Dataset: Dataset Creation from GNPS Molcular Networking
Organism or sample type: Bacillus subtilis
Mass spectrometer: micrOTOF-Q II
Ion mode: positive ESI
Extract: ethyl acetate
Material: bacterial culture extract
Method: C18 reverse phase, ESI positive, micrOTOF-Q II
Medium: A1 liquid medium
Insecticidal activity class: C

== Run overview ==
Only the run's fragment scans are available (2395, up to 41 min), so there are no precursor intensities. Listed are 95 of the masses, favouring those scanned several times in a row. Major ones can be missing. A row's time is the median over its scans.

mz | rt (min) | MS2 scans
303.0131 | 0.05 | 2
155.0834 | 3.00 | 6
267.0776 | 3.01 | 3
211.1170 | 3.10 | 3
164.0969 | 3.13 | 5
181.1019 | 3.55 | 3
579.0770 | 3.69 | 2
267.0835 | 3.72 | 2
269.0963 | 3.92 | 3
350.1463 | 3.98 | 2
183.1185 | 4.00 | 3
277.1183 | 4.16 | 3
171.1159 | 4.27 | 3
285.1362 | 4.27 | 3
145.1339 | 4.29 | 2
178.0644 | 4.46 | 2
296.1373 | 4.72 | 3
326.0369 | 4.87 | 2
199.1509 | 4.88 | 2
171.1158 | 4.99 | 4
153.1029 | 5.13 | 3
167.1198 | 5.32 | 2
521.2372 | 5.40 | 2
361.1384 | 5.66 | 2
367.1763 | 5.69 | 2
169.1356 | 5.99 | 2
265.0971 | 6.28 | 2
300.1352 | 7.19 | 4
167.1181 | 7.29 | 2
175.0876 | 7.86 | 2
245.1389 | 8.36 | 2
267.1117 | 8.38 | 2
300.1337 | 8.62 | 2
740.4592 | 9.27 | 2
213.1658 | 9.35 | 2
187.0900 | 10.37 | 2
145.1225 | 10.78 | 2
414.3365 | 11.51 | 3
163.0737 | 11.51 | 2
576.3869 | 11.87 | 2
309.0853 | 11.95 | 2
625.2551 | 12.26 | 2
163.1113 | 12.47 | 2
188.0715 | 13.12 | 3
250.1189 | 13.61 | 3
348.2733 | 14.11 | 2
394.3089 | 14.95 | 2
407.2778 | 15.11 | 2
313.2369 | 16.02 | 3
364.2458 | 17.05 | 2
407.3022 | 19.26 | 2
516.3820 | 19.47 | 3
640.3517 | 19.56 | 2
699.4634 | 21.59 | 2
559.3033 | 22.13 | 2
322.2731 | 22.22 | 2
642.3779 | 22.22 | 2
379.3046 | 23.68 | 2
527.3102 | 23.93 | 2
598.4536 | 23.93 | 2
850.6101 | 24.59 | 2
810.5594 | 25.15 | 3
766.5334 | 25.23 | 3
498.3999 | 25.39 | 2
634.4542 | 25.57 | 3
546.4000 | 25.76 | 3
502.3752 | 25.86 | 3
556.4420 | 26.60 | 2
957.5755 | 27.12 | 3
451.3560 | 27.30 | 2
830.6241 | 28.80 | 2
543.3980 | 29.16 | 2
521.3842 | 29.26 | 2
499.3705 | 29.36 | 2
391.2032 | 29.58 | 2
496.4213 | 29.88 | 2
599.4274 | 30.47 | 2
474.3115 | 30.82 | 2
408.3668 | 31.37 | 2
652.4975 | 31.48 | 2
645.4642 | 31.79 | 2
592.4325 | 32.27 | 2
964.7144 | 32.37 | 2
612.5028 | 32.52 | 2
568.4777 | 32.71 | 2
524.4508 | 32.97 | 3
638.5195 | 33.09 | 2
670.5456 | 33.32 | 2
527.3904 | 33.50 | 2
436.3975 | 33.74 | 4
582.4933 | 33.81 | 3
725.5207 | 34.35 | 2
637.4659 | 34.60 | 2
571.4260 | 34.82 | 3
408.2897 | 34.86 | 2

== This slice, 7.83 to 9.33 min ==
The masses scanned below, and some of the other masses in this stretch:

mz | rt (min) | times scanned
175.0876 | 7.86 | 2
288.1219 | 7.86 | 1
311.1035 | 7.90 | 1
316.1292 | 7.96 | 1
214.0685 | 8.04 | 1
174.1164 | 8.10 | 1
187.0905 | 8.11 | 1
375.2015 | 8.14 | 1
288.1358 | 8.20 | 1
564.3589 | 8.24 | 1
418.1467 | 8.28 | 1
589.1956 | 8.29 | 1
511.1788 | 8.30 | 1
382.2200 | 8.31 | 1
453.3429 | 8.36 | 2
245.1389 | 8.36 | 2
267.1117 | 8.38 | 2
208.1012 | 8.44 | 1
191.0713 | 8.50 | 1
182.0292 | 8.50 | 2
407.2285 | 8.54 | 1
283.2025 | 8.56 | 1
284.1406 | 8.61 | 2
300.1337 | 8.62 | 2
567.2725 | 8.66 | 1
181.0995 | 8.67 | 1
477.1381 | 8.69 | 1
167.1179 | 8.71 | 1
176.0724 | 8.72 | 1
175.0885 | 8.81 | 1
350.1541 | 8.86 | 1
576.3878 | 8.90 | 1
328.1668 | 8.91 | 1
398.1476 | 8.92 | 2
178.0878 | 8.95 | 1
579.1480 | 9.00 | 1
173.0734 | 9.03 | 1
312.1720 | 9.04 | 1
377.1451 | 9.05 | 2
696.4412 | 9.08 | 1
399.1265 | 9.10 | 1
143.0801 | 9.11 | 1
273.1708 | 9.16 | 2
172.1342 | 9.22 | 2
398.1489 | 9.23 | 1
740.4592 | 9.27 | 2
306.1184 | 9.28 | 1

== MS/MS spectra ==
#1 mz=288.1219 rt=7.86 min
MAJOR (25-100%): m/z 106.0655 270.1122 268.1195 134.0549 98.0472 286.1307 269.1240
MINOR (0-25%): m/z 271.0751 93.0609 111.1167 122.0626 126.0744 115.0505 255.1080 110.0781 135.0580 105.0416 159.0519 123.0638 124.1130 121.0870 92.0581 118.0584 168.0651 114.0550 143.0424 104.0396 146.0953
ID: Small ions: 124.1130 C8H14N+, 114.0550 C5H8NO2+, 111.1167 C8H15+. No confident formula. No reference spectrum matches.

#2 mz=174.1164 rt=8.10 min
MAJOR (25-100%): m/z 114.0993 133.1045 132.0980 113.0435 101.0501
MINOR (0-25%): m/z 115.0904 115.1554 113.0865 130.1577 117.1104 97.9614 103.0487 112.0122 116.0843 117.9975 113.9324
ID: No confident formula. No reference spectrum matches.

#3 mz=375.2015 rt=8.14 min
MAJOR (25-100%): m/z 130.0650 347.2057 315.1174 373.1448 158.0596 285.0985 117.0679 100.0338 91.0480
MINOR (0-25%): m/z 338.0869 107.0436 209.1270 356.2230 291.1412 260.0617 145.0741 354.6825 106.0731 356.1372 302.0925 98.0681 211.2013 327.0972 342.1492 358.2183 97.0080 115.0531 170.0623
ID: Neutral losses: CO to 347.2057. Small ions: 130.0650 C9H8N+. Often a marker: 130.0650 (indole methylene); isomers are possible. No confident formula. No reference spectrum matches.

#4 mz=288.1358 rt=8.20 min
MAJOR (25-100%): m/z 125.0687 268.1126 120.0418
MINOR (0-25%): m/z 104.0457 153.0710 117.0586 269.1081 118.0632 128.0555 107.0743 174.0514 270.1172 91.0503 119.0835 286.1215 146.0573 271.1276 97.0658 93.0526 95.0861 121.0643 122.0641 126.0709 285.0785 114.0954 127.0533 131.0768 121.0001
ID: Small ions: 97.0658 C6H9O+, 95.0861 C7H11+, 93.0526 C3H9O3+. No confident formula. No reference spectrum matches.

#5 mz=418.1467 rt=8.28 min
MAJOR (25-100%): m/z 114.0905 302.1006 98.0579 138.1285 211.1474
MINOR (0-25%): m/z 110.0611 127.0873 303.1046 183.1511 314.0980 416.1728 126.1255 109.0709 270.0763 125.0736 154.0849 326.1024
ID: Small ions: 138.1285 C9H16N+, 127.0873 C6H11N2O+, 110.0611 C6H8NO+. Formula candidates: C16H24N3O10+, score 0.26. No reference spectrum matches.

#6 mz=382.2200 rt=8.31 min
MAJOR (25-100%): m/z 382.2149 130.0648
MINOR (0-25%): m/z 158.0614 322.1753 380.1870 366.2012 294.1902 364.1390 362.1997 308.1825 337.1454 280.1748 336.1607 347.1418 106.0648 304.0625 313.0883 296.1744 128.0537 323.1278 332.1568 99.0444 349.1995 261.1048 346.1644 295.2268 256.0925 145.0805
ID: Small ions: 130.0648 C9H8N+. Often a marker: 130.0648 (indole methylene); isomers are possible. No confident formula. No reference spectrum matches.

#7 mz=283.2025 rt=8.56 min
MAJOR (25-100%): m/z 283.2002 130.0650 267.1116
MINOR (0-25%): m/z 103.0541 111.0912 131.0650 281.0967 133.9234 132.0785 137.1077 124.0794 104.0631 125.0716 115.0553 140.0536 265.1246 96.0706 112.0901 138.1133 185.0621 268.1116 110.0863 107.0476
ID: Small ions: 137.1077 C8H13N2+, 103.0541 C8H7+. No confident formula. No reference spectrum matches.

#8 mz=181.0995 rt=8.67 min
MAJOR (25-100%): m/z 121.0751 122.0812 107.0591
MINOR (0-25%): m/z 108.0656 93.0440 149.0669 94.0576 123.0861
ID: Best ion formula, uncertain: C9H13N2O2+. The call may need more than this one scan. (p = 0.57).
Assigned peaks:
93.0440 C5H5N2+ (loss of C4H8O2)
107.0591 C6H7N2+ (loss of C3H6O2)
121.0751 C7H9N2+ (loss of C2H4O2)

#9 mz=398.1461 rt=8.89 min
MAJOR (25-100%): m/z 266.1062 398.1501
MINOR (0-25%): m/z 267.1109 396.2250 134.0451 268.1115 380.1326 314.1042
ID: C16H24N5O5S+; most likely C16H23N5O5S as [M+H]+. No structure assigned. (p = 0.79).
Assigned peaks:
266.1062 C11H16N5OS+
398.1501 C16H24N5O5S+ precursor
Ranked candidates for C16H23N5O5S [M+H]+:
0.15 2-Methylthioribosyl-trans-zeatin, CSc1nc(NCC=C(C)CO)c2ncn(C3OC(CO)C(O)C3O)c2n1
0.11 CSc1nc(NC(O)C=C(C)C)c2ncn(C3OC(CO)C(O)C3O)c2n1
0.74 other

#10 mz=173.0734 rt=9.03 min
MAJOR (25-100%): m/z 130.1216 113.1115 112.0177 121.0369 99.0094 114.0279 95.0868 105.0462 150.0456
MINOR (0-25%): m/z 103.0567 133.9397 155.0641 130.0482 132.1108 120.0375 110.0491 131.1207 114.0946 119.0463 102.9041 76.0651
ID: Small ions: 95.0868 C7H11+. No confident formula. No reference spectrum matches.

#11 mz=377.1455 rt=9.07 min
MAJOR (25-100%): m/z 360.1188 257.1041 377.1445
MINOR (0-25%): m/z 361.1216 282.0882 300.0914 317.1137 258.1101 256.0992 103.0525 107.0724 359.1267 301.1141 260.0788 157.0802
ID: [M+H]+ of C17H20N4O6, probably Riboflavin, Cc1cc2nc3c(=O)[nH]c(=O)nc-3n(CC(O)C(O)C(O)CO)c2cc1C. (p = 0.74). Likely class: Pteridines and derivatives.
Assigned peaks:
103.0525 C8H7+
257.1041 C13H13N4O2+
282.0882 C15H12N3O3+
317.1137 C16H17N2O5+ (loss of CH4N2O)
360.1188 C17H18N3O6+ (loss of NH3)
Ranked candidates for C17H20N4O6 [M+H]+:
0.74 Riboflavin, Cc1cc2nc3c(=O)[nH]c(=O)nc-3n(CC(O)C(O)C(O)CO)c2cc1C
0.05 Cc1cc(CC(O)C(O)C(O)CO)c2nc3[nH]c(=O)[nH]c(=O)c3nc2c1C
0.21 other

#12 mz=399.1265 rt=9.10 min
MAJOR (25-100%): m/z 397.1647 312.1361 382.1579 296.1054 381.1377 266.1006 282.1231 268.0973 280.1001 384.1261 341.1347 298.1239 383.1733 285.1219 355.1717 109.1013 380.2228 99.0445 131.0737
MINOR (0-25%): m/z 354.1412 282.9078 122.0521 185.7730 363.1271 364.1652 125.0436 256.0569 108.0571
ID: Comes out with scan 11, and the two masses fit one molecule, C17H20N4O6, as [M+H]+ there and [M+Na]+ here. That would make the ion C17H20N4NaO6+.

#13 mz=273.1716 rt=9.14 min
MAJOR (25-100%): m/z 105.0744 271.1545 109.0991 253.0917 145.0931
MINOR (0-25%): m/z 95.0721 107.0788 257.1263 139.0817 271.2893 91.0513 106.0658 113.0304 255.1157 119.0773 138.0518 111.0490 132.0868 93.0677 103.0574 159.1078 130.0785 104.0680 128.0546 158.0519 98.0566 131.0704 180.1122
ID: No confident formula. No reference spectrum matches.

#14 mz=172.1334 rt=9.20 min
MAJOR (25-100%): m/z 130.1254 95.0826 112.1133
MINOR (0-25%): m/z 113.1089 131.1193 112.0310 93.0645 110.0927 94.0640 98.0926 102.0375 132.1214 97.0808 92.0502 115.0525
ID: Best ion formula, uncertain: C9H18NO2+. The call may need more than this one scan. Some main peaks are unassigned, so the spectrum may be mixed.

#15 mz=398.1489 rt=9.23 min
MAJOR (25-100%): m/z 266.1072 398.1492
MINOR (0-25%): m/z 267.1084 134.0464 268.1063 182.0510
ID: C16H24N5O5S+; most likely C16H23N5O5S as [M+H]+. No structure assigned. (p = 0.84). Likely class: Purine nucleosides.
Assigned peaks:
134.0464 C5H4N5+
266.1072 C11H16N5OS+
398.1492 C16H24N5O5S+ precursor
Ranked candidates for C16H23N5O5S [M+H]+:
0.15 2-Methylthioribosyl-trans-zeatin, CSc1nc(NCC=C(C)CO)c2ncn(C3OC(CO)C(O)C3O)c2n1
0.11 CSc1nc(NC(O)C=C(C)C)c2ncn(C3OC(CO)C(O)C3O)c2n1
0.74 other

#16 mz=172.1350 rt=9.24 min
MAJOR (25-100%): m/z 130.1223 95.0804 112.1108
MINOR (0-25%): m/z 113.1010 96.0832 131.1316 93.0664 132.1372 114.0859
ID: Neutral losses: C2H2O to 130.1223. No confident formula. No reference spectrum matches.

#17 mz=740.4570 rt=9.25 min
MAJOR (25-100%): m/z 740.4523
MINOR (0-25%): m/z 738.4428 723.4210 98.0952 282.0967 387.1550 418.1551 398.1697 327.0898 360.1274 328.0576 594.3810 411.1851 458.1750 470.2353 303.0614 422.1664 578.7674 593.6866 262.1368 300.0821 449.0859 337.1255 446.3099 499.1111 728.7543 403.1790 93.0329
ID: Neutral losses: NH3 to 723.4210. Small ions: 98.0952 C6H12N+. Formula candidates: C39H66NO12+, score 0.22. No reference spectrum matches.

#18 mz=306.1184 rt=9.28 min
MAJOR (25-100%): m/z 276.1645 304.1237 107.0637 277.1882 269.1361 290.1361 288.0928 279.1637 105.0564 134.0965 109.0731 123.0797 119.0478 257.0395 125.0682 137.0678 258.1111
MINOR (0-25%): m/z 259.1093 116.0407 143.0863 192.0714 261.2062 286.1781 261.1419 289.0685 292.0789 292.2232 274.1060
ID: Best ion formula, uncertain: C16H17N3NaO2+. Another ion of the same compound would help confirm this. Some main peaks are unassigned, so the spectrum may be mixed.

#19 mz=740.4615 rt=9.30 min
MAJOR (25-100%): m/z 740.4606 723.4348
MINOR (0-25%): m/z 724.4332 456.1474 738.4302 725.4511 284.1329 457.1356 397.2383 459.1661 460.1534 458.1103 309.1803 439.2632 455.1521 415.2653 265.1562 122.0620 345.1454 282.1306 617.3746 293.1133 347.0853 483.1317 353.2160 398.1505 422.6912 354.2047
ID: Neutral losses: NH3 to 723.4348. Formula candidates: C39H66NO12+, score 0.35. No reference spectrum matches.

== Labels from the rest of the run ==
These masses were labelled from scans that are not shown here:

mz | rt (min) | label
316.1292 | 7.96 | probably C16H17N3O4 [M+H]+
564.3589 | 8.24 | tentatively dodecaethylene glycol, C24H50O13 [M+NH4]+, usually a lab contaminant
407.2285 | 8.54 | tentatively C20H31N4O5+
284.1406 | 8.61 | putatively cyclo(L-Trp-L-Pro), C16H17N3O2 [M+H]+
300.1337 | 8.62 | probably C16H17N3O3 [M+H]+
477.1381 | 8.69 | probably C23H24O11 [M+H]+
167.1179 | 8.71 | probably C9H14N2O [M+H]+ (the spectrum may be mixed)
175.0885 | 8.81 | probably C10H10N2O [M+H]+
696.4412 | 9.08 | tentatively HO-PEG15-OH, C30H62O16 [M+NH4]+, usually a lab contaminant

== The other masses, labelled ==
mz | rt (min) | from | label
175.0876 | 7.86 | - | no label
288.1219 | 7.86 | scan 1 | no label
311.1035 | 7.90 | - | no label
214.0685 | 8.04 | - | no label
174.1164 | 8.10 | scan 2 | no label
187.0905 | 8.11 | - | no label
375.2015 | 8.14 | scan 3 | no label
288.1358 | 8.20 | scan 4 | no label
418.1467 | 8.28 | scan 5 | no label
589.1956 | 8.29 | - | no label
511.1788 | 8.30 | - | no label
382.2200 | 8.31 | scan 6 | no label
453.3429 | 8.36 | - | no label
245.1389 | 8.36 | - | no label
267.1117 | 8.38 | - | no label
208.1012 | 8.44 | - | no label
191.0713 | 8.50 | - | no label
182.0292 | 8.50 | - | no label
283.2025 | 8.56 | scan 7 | no label
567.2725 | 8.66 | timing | probably [2M+H]+ of the molecule that gives 284.1406 (putatively cyclo(L-Trp-L-Pro))
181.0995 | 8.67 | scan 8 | tentatively C9H13N2O2+
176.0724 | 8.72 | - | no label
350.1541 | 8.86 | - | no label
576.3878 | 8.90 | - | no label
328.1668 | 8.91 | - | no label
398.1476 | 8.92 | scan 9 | probably C16H23N5O5S [M+H]+
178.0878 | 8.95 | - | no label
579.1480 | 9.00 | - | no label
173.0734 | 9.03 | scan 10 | no label
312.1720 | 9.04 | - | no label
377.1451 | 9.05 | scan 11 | likely Riboflavin, C17H20N4O6 [M+H]+
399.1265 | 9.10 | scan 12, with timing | probably [M+Na]+ of the molecule that gives 377.1451 (likely Riboflavin)
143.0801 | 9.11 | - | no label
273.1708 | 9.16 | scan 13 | no label
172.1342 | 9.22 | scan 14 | tentatively C9H18NO2+ (the spectrum may be mixed)
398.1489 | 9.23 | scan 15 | probably C16H23N5O5S [M+H]+
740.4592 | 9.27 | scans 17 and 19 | no label
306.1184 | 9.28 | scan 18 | tentatively C16H17N3NaO2+ (the spectrum may be mixed)

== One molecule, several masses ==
- At 8.61 min, 2 masses probably come from one molecule, putatively cyclo(L-Trp-L-Pro) (C16H17N3O2): 284.1406 [M+H]+ and 567.2725 [2M+H]+.
- At 9.05 min, 2 masses probably come from one molecule, likely Riboflavin (C17H20N4O6): 377.1451 [M+H]+ and 399.1265 [M+Na]+.